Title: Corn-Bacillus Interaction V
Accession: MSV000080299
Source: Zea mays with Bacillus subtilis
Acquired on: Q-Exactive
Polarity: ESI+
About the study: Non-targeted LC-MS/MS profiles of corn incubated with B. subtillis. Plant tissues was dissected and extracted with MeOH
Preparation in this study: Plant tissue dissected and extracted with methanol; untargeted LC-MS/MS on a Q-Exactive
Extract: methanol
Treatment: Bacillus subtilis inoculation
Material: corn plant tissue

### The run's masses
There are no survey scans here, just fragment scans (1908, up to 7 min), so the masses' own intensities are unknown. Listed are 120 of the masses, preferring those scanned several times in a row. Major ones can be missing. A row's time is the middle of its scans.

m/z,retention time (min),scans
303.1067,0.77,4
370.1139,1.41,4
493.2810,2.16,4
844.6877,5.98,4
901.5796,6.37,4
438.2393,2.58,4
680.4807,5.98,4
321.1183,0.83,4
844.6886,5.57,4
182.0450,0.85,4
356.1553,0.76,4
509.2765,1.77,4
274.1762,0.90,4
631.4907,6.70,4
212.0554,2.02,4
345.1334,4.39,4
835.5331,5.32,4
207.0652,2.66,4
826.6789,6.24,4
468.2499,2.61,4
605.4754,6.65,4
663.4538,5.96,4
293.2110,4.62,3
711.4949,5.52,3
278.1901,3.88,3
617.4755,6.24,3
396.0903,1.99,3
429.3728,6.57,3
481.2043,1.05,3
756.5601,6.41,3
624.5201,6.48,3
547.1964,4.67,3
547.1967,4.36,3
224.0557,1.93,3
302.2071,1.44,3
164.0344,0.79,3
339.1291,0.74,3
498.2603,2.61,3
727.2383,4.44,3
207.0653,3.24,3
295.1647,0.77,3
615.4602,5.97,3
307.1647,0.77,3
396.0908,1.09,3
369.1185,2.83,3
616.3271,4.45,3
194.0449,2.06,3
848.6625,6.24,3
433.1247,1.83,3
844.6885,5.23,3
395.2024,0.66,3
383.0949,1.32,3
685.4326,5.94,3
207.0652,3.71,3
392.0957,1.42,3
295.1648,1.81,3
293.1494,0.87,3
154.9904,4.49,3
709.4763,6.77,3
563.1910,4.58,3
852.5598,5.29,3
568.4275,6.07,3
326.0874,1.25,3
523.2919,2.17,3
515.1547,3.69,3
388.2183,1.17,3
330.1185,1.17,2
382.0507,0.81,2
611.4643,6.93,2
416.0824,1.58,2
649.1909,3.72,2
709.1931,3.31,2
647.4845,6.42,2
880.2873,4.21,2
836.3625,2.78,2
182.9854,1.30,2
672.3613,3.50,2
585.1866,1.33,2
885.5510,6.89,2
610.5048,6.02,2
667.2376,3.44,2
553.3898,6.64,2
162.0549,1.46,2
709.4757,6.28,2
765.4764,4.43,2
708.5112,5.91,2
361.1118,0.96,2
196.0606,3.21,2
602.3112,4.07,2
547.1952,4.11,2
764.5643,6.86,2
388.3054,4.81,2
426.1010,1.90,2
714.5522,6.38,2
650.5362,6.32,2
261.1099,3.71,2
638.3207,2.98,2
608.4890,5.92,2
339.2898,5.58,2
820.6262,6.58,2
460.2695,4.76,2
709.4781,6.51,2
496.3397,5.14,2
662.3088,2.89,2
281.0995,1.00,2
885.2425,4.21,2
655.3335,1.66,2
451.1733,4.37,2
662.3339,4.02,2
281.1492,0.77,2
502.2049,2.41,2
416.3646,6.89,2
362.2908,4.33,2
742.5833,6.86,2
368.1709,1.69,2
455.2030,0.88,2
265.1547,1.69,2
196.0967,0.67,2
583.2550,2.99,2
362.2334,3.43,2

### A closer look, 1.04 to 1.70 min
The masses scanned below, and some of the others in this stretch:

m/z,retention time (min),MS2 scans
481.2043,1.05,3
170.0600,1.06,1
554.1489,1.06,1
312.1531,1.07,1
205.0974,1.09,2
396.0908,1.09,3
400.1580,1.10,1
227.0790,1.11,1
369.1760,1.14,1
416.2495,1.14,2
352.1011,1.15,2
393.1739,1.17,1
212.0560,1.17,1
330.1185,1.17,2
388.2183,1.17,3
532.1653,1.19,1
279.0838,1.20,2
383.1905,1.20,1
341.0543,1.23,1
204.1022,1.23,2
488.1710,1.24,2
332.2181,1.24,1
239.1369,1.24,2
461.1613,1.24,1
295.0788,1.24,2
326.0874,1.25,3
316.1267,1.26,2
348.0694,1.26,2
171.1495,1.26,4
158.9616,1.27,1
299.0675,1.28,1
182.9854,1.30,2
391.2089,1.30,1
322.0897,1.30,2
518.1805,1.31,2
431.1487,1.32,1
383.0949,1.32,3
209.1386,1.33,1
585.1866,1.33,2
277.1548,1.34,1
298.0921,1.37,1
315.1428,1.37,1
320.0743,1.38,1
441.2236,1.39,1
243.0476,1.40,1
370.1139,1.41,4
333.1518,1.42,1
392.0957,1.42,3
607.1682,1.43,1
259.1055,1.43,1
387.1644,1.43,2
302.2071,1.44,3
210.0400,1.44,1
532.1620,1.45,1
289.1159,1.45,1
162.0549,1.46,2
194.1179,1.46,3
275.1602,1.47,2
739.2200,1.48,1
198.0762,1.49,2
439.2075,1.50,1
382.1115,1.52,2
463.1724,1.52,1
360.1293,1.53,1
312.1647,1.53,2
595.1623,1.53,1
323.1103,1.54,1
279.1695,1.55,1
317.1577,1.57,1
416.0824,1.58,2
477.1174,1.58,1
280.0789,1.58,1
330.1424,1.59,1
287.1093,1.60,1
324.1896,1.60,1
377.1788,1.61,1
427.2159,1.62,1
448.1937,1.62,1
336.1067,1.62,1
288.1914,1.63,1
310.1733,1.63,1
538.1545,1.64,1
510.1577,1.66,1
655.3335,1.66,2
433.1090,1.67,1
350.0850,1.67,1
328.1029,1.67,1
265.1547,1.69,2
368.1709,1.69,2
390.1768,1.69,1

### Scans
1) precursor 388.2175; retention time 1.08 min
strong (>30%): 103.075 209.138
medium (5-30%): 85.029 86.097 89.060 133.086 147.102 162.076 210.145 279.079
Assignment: Likely formula C15H30O10 ([M+NH4]+, ion C15H34NO10+). Likely class: Organooxygen compounds.
Chance of each structure for C15H30O10 [M+NH4]+:
- 0.22 COCCOCCOCCOCCOC1OC(CO)C(O)C(O)C1O (in silico)
- 0.78 something else
Assigned peaks:
- 209.138 C9H21O5+
- 162.076 C6H12NO4+
- 147.102 C7H15O3+
- 133.086 C6H13O3+
- 103.075 C5H11O2+
- 89.060 C4H9O2+
- 85.029 C4H5O2+

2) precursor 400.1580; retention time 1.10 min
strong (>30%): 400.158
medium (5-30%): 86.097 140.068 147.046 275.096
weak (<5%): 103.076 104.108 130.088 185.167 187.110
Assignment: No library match. Formula: undetermined. Low-mass fragments fit 104.108 C5H14NO+, 103.076 C5H11O2+. Commonly read as 104.108 (choline), though other structures fit.

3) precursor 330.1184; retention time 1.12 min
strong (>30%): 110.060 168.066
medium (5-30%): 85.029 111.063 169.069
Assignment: Likely formula C14H19NO8 ([M+H]+, ion C14H20NO8+). Likely class: Organooxygen compounds.
Chance of each structure for C14H19NO8 [M+H]+:
- 0.17 O=C(CO)Nc1ccccc1OC1OC(CO)C(O)C(O)C1O (in silico)
- 0.03 O=C(CO)Nc1ccc(OC2OC(CO)C(O)C(O)C2O)cc1 (in silico)
- 0.80 something else
Assigned peaks:
- 168.066 C8H10NO3+
- 110.060 C6H8NO+
- 85.029 C4H5O2+

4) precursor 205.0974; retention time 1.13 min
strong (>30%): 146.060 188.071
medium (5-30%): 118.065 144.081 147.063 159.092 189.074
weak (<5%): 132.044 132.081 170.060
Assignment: Putatively Tryptophan (C11H12N2O2, [M+H]+): NC(Cc1c[nH]c2ccccc12)C(=O)O The spectrum does not separate it from O=C(O)CNCc1c[nH]c2ccccc12.
Assigned peaks:
- 188.071 C11H10NO2+ (loss of NH3)
- 170.060 C11H8NO+ (loss of H2O + NH3)
- 159.092 C10H11N2+ (loss of CH2O2)
- 146.060 C9H8NO+ (loss of C2H5NO)
- 144.081 C10H10N+ (loss of CH3NO2)
- 132.081 C9H10N+ (loss of C2H3NO2)
- 118.065 C8H8N+ (loss of C3H5NO2)

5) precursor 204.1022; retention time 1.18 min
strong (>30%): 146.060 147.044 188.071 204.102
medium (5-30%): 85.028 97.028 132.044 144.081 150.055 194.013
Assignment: The ion is C12H14NO2+.
Chance of each structure for C12H13NO2 [M+H]+:
- 0.45 N-cyclopropyl-3-(4-hydroxyphenyl)prop-2-enamide, O=C(C=Cc1ccc(O)cc1)NC1CC1
- 0.05 4-(5-hydroxy-1H-indol-3-yl)butan-2-one, CC(=O)CCc1c[nH]c2ccc(O)cc12
- 0.05 3-(4-hydroxyphenyl)-N-prop-2-enylprop-2-enamide, C=CCNC(=O)C=Cc1ccc(O)cc1
- 0.45 something else
Assigned peaks:
- 204.102 C12H14NO2+ precursor
- 188.071 C11H10NO2+ (loss of CH4)
- 150.055 C8H8NO2+ (loss of C4H6)
- 147.044 C9H7O2+ (loss of C3H7N)
- 146.060 C9H8NO+ (loss of C3H6O)
- 144.081 C10H10N+ (loss of C2H4O2)
- 132.044 C8H6NO+ (loss of C4H8O)
- 97.028 C5H5O2+
- 85.028 C4H5O2+

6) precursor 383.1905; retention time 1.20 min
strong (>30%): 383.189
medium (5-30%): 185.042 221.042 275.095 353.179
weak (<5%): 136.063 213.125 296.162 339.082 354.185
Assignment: Ion formula probably C15H28N4NaO6+.
Assigned peaks:
- 383.189 C15H28N4NaO6+ precursor
- 353.179 C14H26N4NaO5+ (loss of CH2O)
- 296.162 C14H22N3O4+
- 275.095 C7H16N4NaO6+
- 221.042 C9H10NaO5+
- 213.125 C13H18NaO+
- 185.042 C6H10NaO5+
- 136.063 C7H8N2O+•

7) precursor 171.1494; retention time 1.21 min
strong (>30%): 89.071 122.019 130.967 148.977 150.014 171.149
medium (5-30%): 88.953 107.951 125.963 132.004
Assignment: Ion formula probably C9H19N2O+. A better scan would help confirm this. Some main peaks are unassigned, so the spectrum may be mixed.

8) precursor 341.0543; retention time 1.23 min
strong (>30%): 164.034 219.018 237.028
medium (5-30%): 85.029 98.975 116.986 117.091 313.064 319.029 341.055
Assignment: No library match. Formula candidates: C12H13N4O6S+ 0.11. Low-mass fragments fit 117.091 C6H13O2+, 85.029 C4H5O2+.

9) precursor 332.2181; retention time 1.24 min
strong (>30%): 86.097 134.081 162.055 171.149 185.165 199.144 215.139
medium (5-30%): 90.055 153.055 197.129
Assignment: Likely formula C15H29N3O5 ([M+H]+, ion C15H30N3O5+).
Chance of each structure for C15H29N3O5 [M+H]+:
- 0.06 Leu-Val-Thr, CC(C)CC(N)C(=O)NC(C(=O)NC(C(=O)O)C(C)O)C(C)C
- 0.04 CC(C)C(N)C(=O)NC(C(=O)NC(C(=O)O)C(C)CO)C(C)C (in silico)
- 0.90 something else
Assigned peaks:
- 215.139 C10H19N2O3+
- 199.144 C10H19N2O2+
- 197.129 C10H17N2O2+
- 185.165 C10H21N2O+
- 171.149 C9H19N2O+
- 162.055 C9H8NO2+
- 153.055 C8H9O3+
- 134.081 C5H12NO3+
- 90.055 C3H8NO2+
- 86.097 C5H12N+

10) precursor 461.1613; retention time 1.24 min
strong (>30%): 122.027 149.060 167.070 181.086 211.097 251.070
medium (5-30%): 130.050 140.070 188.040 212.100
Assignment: Likely formula C19H28N2O9S ([M+H]+, ion C19H29N2O9S+). Likely class: Carboxylic acids and derivatives.
Chance of each structure for C19H28N2O9S [M+H]+:
- 0.16 COc1cc(C(CCO)SCC(NC(=O)CCC(N)C(=O)O)C(=O)O)cc(OC)c1O (in silico)
- 0.84 something else
Assigned peaks:
- 211.097 C11H15O4+
- 188.040 C3H10NO8+
- 181.086 C10H13O3+
- 167.070 C9H11O3+
- 149.060 C9H9O2+
- 140.070 C7H10NO2+
- 130.050 C5H8NO3+
- 122.027 C3H8NO2S+

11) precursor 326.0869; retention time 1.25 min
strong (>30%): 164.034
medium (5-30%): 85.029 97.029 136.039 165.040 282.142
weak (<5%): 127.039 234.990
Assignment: Likely formula C14H15NO8 ([M+H]+, ion C14H16NO8+).
Chance of each structure:
- 0.06 DIBOA + O-Hex, O=C1C(OC2OC(CO)C(O)C(O)C2O)Oc2ccccc2N1O as [M+H-H2O]+
- 0.04 O=C1Nc2c(OC3OC(CO)C(O)C(O)C3O)cccc2C1=O as [M+H]+ (in silico)
- 0.03 O=C1Nc2ccc(OC3OC(CO)C(O)C(O)C3O)cc2C1=O as [M+H]+ (in silico)
- 0.87 something else
Assigned peaks:
- 164.034 C8H6NO3+
- 136.039 C7H6NO2+
- 127.039 C6H7O3+
- 97.029 C5H5O2+
- 85.029 C4H5O2+

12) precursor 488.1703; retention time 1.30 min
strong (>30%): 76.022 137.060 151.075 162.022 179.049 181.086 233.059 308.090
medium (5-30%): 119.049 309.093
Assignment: Likely formula C20H29N3O9S ([M+H]+, ion C20H30N3O9S+). Likely class: Carboxylic acids and derivatives.
Chance of each structure for C20H29N3O9S [M+H]+:
- 0.18 COc1cc(C(CCO)SCC(NC(=O)CCC(N)C(=O)O)C(=O)NCC(=O)O)ccc1O (in silico)
- 0.06 COc1cc(CC(CO)SCC(NC(=O)CCC(N)C(=O)O)C(=O)NCC(=O)O)ccc1O
- 0.76 something else
Assigned peaks:
- 181.086 C10H13O3+
- 162.022 C5H8NO3S+
- 151.075 C9H11O2+
- 137.060 C8H9O2+
- 119.049 C8H7O+
- 76.022 C2H6NS+

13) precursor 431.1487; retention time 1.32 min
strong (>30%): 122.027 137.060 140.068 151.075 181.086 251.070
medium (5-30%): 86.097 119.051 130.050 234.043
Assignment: Likely formula C18H26N2O8S ([M+H]+, ion C18H27N2O8S+).
Chance of each structure for C18H26N2O8S [M+H]+:
- 0.11 COc1cc(C(CCO)SCC(NC(=O)CCC(N)C(=O)O)C(=O)O)ccc1O (in silico)
- 0.89 something else
Assigned peaks:
- 234.043 C8H12NO5S+
- 181.086 C10H13O3+
- 151.075 C9H11O2+
- 137.060 C8H9O2+
- 130.050 C5H8NO3+
- 122.027 C3H8NO2S+
- 86.097 C5H12N+

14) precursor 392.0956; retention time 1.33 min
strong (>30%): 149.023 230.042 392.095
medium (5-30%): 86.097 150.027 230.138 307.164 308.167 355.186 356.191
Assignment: Likely formula C16H19NO9 ([M+Na]+, ion C16H19NNaO9+). Another ion of the same compound would help confirm this.
Assigned peaks:
- 392.095 C16H19NNaO9+ precursor
- 230.042 C10H9NNaO4+
- 149.023 C8H5O3+
- 86.097 C5H12N+

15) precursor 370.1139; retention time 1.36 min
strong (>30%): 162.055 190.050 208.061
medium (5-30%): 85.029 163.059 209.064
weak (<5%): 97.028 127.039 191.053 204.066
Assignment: Comes out with scan 14, and the two masses fit one molecule, C16H19NO9, as [M+Na]+ there and [M+H]+ here. So this ion is probably C16H20NO9+.
Chance of each structure for C16H19NO9 [M+H]+:
- 0.15 7-hydroxy-2-oxindole-3-acetic acid beta-glucoside, O=C(O)CC1C(=O)Nc2c(OC3OC(CO)C(O)C(O)C3O)cccc21
- 0.85 something else
Assigned peaks:
- 208.061 C10H10NO4+
- 204.066 C11H10NO3+
- 190.050 C10H8NO3+
- 162.055 C9H8NO2+
- 97.028 C5H5O2+
- 85.029 C4H5O2+

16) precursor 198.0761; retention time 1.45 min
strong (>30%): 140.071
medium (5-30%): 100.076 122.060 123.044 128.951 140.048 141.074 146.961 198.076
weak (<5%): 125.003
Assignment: Likely formula C9H11NO4 ([M+H]+, ion C9H12NO4+).
Chance of each structure for C9H11NO4 [M+H]+:
- 0.16 2-hydroxy-N-(2-hydroxy-4-methoxyphenyl)acetamide, COc1ccc(NC(=O)CO)c(O)c1
- 0.03 COc1ccc(O)c(NC(=O)CO)c1 (in silico)
- 0.81 something else
Assigned peaks:
- 198.076 C9H12NO4+ precursor
- 140.071 C7H10NO2+ (loss of C2H2O2)
- 123.044 C7H7O2+ (loss of C2H5NO2)
- 122.060 C7H8NO+ (loss of C2H4O3)
- 100.076 C5H10NO+ (loss of C4H2O3)

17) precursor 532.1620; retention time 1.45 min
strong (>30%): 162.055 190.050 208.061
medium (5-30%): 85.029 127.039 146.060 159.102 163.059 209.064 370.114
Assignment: Likely formula C22H29NO14 ([M+H]+, ion C22H30NO14+).
Assigned peaks:
- 370.114 C16H20NO9+
- 208.061 C10H10NO4+
- 190.050 C10H8NO3+
- 162.055 C9H8NO2+
- 159.102 C8H15O3+
- 146.060 C9H8NO+
- 127.039 C6H7O3+
- 85.029 C4H5O2+

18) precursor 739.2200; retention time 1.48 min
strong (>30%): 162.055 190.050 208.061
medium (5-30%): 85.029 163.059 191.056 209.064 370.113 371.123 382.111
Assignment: Comes out with scan 14, and together they fit one molecule, C16H19NO9, as [M+Na]+ there and [2M+H]+ here. The ion is then C32H39N2O18+.
Assigned peaks:
- 371.123 C19H19N2O6+
- 370.113 C16H20NO9+
- 208.061 C10H10NO4+
- 190.050 C10H8NO3+
- 162.055 C9H8NO2+
- 85.029 C4H5O2+

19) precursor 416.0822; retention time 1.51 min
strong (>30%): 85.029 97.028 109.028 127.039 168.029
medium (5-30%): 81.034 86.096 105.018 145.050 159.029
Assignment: Ion formula probably C16H18NO12+.
Assigned peaks:
- 168.029 C7H6NO4+
- 159.029 C6H7O5+
- 145.050 C6H9O4+
- 127.039 C6H7O3+
- 109.028 C6H5O2+
- 105.018 C3H5O4+
- 97.028 C5H5O2+
- 86.096 C5H12N+
- 85.029 C4H5O2+
- 81.034 C5H5O+

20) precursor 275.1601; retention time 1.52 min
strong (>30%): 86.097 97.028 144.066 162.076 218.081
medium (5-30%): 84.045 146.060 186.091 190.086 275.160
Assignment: Likely formula C12H22N2O5 ([M+H]+, ion C12H23N2O5+). Likely class: Carboxylic acids and derivatives.
Assigned peaks:
- 275.160 C12H23N2O5+ precursor
- 190.086 C11H12NO2+
- 186.091 C12H12NO+
- 162.076 C6H12NO4+
- 146.060 C9H8NO+
- 144.066 C6H10NO3+
- 97.028 C5H5O2+
- 86.097 C5H12N+
- 84.045 C4H6NO+

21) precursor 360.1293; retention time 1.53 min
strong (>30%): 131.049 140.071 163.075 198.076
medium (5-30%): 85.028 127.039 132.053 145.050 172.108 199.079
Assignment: Likely formula C15H21NO9 ([M+H]+, ion C15H22NO9+).
Assigned peaks:
- 198.076 C9H12NO4+
- 163.075 C10H11O2+
- 145.050 C6H9O4+
- 140.071 C7H10NO2+
- 131.049 C9H7O+
- 127.039 C6H7O3+
- 85.028 C4H5O2+

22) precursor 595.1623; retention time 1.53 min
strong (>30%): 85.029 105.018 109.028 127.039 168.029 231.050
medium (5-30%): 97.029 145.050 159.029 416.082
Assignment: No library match. Formula candidates: C22H31N2O17+ 0.62. The first would be C22H30N2O17 as [M+H]+. Under C22H31N2O17+: fragment formulas: 416.082 C16H18NO12+, 231.050 C9H11O7+, 168.029 C7H6NO4+, 159.029 C6H7O5+, 145.050 C6H9O4+, 127.039 C6H7O3+, 109.028 C6H5O2+, 105.018 C3H5O4+, 97.029 C5H5O2+, 85.029 C4H5O2+.

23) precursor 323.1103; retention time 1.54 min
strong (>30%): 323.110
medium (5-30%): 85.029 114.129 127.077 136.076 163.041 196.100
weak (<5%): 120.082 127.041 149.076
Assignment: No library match. Formula: undetermined. Low-mass fragments fit 136.076 C8H10NO+, 120.082 C8H10N+. Commonly read as 136.076 (tyrosine immonium), 120.082 (phenylalanine immonium), though other structures fit.

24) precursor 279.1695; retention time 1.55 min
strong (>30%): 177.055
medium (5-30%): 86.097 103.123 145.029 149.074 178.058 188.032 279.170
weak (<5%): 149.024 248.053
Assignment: [M+H]+ of C15H22N2O3; best candidate, uncertain: Feruloylcadaverine, COc1cc(C=CC(=O)NCCCCCN)ccc1O.
Chance of each structure for C15H22N2O3 [M+H]+:
- 0.53 Feruloylcadaverine, COc1cc(C=CC(=O)NCCCCCN)ccc1O
- 0.47 something else
Assigned peaks:
- 279.170 C15H23N2O3+ precursor
- 177.055 C10H9O3+
- 149.024 C8H5O3+
- 145.029 C9H5O2+
- 103.123 C5H15N2+
- 86.097 C5H12N+

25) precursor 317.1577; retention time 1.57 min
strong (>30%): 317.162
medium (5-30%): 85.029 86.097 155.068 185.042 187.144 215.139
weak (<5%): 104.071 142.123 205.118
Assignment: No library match. Formula: undetermined. Low-mass fragments fit 142.123 C8H16NO+, 104.071 C4H10NO2+, 86.097 C5H12N+, 85.029 C4H5O2+. Commonly read as 86.097 (leucine or isoleucine immonium), though other structures fit.

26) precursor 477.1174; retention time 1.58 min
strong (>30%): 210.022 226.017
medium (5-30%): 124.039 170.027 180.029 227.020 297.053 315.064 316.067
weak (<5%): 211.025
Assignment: Likely formula C18H24N2O11S ([M+H]+, ion C18H25N2O11S+).
Assigned peaks:
- 315.064 C12H15N2O6S+
- 297.053 C12H13N2O5S+
- 226.017 C9H8NO4S+
- 210.022 C9H8NO3S+
- 180.029 C8H6NO4+
- 170.027 C7H8NO2S+
- 124.039 C6H6NO2+

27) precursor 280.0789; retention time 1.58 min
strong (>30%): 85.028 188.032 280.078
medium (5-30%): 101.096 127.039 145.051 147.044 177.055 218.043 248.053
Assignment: Ion formula probably C11H15NNaO6+. A better scan would help confirm this.
Assigned peaks:
- 280.078 C11H15NNaO6+ precursor
- 248.053 C10H11NNaO5+ (loss of CH4O)
- 218.043 C9H9NNaO4+ (loss of C2H6O2)
- 188.032 C8H7NNaO3+ (loss of C3H8O3)
- 177.055 C10H9O3+
- 147.044 C9H7O2+
- 145.051 C9H7NO+•
- 127.039 C6H7O3+
- 101.096 C6H13O+
- 85.028 C4H5O2+

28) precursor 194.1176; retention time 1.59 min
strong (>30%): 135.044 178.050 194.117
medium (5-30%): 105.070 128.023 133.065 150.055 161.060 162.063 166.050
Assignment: Likely formula C11H15NO2 ([M+H]+, ion C11H16NO2+).
Assigned peaks:
- 194.117 C11H16NO2+ precursor
- 150.055 C8H8NO2+ (loss of C3H8)
- 135.044 C8H7O2+ (loss of C3H9N)
- 133.065 C9H9O+ (loss of C2H7NO)
- 105.070 C8H9+ (loss of C3H7NO2)

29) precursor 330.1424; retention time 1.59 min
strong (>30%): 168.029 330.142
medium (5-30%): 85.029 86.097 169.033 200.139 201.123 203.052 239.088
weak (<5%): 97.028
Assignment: Likely formula C15H21N3O4 ([M+Na]+, ion C15H21N3NaO4+). Another ion of the same compound would help confirm this.
Assigned peaks:
- 330.142 C15H21N3NaO4+ precursor
- 201.123 C9H17N2O3+
- 200.139 C9H18N3O2+
- 168.029 C7H6NO4+
- 97.028 C5H5O2+
- 86.097 C5H12N+
- 85.029 C4H5O2+

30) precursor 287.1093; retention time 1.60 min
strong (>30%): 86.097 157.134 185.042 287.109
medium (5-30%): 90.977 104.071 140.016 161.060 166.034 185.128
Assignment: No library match. Formula: undetermined. Low-mass fragments fit 86.097 C5H12N+. Commonly read as 86.097 (leucine or isoleucine immonium), though other structures fit.

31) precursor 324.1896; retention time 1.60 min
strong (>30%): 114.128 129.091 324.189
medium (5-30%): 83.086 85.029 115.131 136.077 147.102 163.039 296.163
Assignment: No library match. Formula: undetermined. Low-mass fragments fit 114.128 C7H16N+, 85.029 C4H5O2+.

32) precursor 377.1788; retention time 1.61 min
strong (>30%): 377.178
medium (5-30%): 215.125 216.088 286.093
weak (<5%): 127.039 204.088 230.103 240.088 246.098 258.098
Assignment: Ion formula probably C15H30NaO9+. A better scan would help confirm this.

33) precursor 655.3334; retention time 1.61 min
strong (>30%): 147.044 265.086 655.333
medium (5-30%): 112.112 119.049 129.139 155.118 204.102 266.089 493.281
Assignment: Likely formula C34H46N4O9 ([M+H]+, ion C34H47N4O9+).
Assigned peaks:
- 655.333 C34H47N4O9+ precursor
- 493.281 C28H37N4O4+
- 265.086 C17H13O3+
- 204.102 C12H14NO2+
- 155.118 C8H15N2O+
- 147.044 C9H7O2+
- 129.139 C7H17N2+
- 119.049 C8H7O+
- 112.112 C7H14N+

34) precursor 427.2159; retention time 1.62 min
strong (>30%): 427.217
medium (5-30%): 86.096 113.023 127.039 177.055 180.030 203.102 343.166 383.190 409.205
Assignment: Ion formula probably C19H31N4O7+. A better scan would help confirm this.
Assigned peaks:
- 427.217 C19H31N4O7+ precursor
- 203.102 C8H15N2O4+
- 180.030 C8H6NO4+
- 177.055 C10H9O3+
- 127.039 C6H7O3+
- 113.023 C5H5O3+
- 86.096 C5H12N+

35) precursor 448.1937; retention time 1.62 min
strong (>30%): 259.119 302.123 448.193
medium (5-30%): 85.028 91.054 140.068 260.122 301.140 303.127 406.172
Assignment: [M+H]+ of C19H25N7O6; best candidate, uncertain: NC1=NC2NCC(CNc3ccc(C(=O)NC(CCC(=O)O)C(=O)O)cc3)NC2C(=O)N1. Likely class: Carboxylic acids and derivatives.
Chance of each structure for C19H25N7O6 [M+H]+:
- 0.56 NC1=NC2NCC(CNc3ccc(C(=O)NC(CCC(=O)O)C(=O)O)cc3)NC2C(=O)N1
- 0.44 something else
Assigned peaks:
- 448.193 C19H26N7O6+ precursor
- 406.172 C18H24N5O6+ (loss of CH2N2)
- 302.123 C14H16N5O3+
- 91.054 C7H7+
- 85.028 C4H5O2+

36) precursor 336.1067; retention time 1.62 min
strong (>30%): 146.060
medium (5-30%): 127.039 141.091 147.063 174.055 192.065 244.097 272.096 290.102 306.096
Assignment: The ion is C16H18NO7+.
Assigned peaks:
- 306.096 C15H16NO6+ (loss of CH2O)
- 290.102 C15H16NO5+ (loss of CH2O2)
- 244.097 C14H14NO3+ (loss of C2H4O4)
- 192.065 C10H10NO3+
- 174.055 C10H8NO2+
- 146.060 C9H8NO+
- 141.091 C8H13O2+
- 127.039 C6H7O3+

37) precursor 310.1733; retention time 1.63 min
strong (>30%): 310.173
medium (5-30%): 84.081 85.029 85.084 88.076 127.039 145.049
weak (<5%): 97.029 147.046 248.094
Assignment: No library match. Formula: undetermined. Low-mass fragments fit 88.076 C4H10NO+, 85.029 C4H5O2+, 84.081 C5H10N+. Commonly read as 84.081 (lysine or pipecolate immonium), though other structures fit.

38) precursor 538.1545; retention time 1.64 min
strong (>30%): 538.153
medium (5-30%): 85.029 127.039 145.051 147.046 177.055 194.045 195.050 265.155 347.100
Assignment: Ion formula probably C22H29NNaO13+. A better scan would help confirm this.
Assigned peaks:
- 538.153 C22H29NNaO13+ precursor
- 347.100 C17H17NO7+•
- 195.050 C6H11O7+
- 194.045 C9H8NO4+
- 177.055 C10H9O3+
- 127.039 C6H7O3+
- 85.029 C4H5O2+

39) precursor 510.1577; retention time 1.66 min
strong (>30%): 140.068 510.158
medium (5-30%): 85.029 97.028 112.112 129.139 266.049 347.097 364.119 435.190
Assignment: Likely formula C21H29NO12 ([M+Na]+, ion C21H29NNaO12+). Another ion of the same compound would help confirm this.
Assigned peaks:
- 510.158 C21H29NNaO12+ precursor
- 140.068 C5H11NNaO2+
- 112.112 C7H14N+
- 97.028 C5H5O2+
- 85.029 C4H5O2+

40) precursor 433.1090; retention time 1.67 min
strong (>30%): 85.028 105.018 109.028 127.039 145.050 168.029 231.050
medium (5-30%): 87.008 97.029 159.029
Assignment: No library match. Formula candidates: C16H21N2O12+ 0.71. The first would be C16H20N2O12 as [M+H]+. Under C16H21N2O12+: peaks explained: 231.050 C9H11O7+, 168.029 C7H6NO4+, 159.029 C6H7O5+, 145.050 C6H9O4+, 127.039 C6H7O3+, 109.028 C6H5O2+, 105.018 C3H5O4+, 97.029 C5H5O2+, 87.008 C3H3O3+, 85.028 C4H5O2+.

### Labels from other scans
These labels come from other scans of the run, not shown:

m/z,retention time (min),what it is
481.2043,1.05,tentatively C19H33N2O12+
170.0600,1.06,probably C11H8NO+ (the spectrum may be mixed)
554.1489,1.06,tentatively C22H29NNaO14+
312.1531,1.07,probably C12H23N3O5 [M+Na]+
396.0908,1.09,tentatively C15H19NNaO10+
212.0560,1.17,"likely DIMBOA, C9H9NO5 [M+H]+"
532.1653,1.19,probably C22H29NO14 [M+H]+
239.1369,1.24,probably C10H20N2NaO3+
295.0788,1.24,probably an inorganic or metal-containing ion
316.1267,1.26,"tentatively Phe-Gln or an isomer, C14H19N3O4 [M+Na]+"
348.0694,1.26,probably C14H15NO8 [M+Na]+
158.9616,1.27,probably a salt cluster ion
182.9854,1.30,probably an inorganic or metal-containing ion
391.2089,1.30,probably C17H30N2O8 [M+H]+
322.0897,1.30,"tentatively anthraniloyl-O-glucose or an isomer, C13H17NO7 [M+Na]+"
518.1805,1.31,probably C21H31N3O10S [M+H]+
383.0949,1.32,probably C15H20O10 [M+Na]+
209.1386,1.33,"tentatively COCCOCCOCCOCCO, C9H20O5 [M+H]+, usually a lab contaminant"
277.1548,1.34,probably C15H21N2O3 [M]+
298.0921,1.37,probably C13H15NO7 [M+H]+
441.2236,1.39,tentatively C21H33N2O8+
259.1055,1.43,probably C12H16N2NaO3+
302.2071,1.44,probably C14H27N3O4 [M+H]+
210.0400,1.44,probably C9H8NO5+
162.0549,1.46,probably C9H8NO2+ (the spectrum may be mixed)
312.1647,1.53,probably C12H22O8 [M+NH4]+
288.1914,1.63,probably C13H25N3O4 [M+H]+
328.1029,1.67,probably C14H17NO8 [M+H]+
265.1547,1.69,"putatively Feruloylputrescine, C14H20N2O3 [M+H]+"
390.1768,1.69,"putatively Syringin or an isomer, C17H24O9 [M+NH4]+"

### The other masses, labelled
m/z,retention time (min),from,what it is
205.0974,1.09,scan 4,"putatively Tryptophan or an isomer, C11H12N2O2 [M+H]+"
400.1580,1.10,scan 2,unlabelled
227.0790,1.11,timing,probably [M+Na]+ of the molecule that gives 205.0974 (putatively Tryptophan or an isomer)
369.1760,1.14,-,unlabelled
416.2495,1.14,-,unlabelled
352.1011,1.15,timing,probably [M+Na]+ of the molecule that gives 330.1185 (C14H19NO8)
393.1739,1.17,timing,probably [M+Na]+ of the molecule that gives 388.2183 (C15H30O10)
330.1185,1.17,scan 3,probably C14H19NO8 [M+H]+
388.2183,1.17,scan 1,probably C15H30O10 [M+NH4]+
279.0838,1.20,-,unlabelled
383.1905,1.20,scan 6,tentatively C15H28N4NaO6+
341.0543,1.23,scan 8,unlabelled
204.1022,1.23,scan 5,C12H14NO2+
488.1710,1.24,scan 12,probably C20H29N3O9S [M+H]+
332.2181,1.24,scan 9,probably C15H29N3O5 [M+H]+
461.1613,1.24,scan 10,probably C19H28N2O9S [M+H]+
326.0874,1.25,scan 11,probably C14H15NO8 [M+H]+
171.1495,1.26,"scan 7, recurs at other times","tentatively C9H19N2O+ (the spectrum may be mixed) (perhaps background, or a peak's tail)"
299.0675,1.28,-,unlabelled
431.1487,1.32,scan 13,probably C18H26N2O8S [M+H]+
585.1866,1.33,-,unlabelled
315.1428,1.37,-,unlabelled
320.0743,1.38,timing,probably [M+Na]+ of the molecule that gives 298.0921 (C13H15NO7)
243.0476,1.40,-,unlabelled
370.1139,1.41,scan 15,probably C16H19NO9 [M+H]+
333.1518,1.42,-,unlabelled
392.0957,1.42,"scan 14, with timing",probably [M+Na]+ of the molecule that gives 370.1139 (C16H19NO9)
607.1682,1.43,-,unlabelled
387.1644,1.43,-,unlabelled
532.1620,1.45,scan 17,probably C22H29NO14 [M+H]+
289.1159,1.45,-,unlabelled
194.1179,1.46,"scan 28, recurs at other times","probably C11H15NO2 [M+H]+ (perhaps background, or a peak's tail)"
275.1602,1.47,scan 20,probably C12H22N2O5 [M+H]+
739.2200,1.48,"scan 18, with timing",probably [2M+H]+ of the molecule that gives 370.1139 (C16H19NO9)
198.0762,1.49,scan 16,probably C9H11NO4 [M+H]+
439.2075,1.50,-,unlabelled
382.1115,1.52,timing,probably [M+Na]+ of the molecule that gives 360.1293 (C15H21NO9)
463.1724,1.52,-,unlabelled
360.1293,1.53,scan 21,probably C15H21NO9 [M+H]+
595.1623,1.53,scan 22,unlabelled
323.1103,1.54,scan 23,unlabelled
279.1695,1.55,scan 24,"tentatively Feruloylcadaverine, C15H22N2O3 [M+H]+"
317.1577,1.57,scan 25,unlabelled
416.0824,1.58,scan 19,tentatively C16H18NO12+
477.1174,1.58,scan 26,probably C18H24N2O11S [M+H]+
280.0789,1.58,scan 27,tentatively C11H15NNaO6+
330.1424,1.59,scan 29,probably C15H21N3O4 [M+Na]+
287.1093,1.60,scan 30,unlabelled
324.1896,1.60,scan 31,unlabelled
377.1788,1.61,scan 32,tentatively C15H30NaO9+
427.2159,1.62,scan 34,tentatively C19H31N4O7+
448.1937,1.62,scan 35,"tentatively NC1=NC2NCC(CNc3ccc(C(=O)NC(CCC(=O)O)C(=O)O)cc3)NC2C(=O)N1, C19H25N7O6 [M+H]+"
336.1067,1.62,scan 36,C16H18NO7+
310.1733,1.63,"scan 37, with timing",probably [M+Na]+ of the molecule that gives 288.1914 (C13H25N3O4)
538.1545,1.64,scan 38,tentatively C22H29NNaO13+
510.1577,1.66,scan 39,probably C21H29NO12 [M+Na]+
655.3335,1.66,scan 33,probably C34H46N4O9 [M+H]+
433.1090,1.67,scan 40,unlabelled
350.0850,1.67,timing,probably [M+Na]+ of the molecule that gives 328.1029 (C14H17NO8)
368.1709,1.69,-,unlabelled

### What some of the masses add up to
- At 1.09 min, 2 masses probably come from one molecule, putatively Tryptophan or an isomer (C11H12N2O2): 205.0974 [M+H]+ and 227.0790 [M+Na]+.
- At 1.17 min, 2 masses probably come from one molecule, C14H19NO8: 330.1185 [M+H]+ and 352.1011 [M+Na]+.
- At 1.17 min, 2 masses probably come from one molecule, C15H30O10: 388.2183 [M+NH4]+ and 393.1739 [M+Na]+.
- At 1.37 min, 2 masses probably come from one molecule, C13H15NO7: 298.0921 [M+H]+ and 320.0743 [M+Na]+.
- At 1.41 min, 3 masses probably come from one molecule, C16H19NO9: 370.1139 [M+H]+, 392.0957 [M+Na]+ and 739.2200 [2M+H]+.
- At 1.53 min, 2 masses probably come from one molecule, C15H21NO9: 360.1293 [M+H]+ and 382.1115 [M+Na]+.
- At 1.63 min, 2 masses probably come from one molecule, C13H25N3O4: 288.1914 [M+H]+ and 310.1733 [M+Na]+.
- At 1.67 min, 2 masses probably come from one molecule, C14H17NO8: 328.1029 [M+H]+ and 350.0850 [M+Na]+.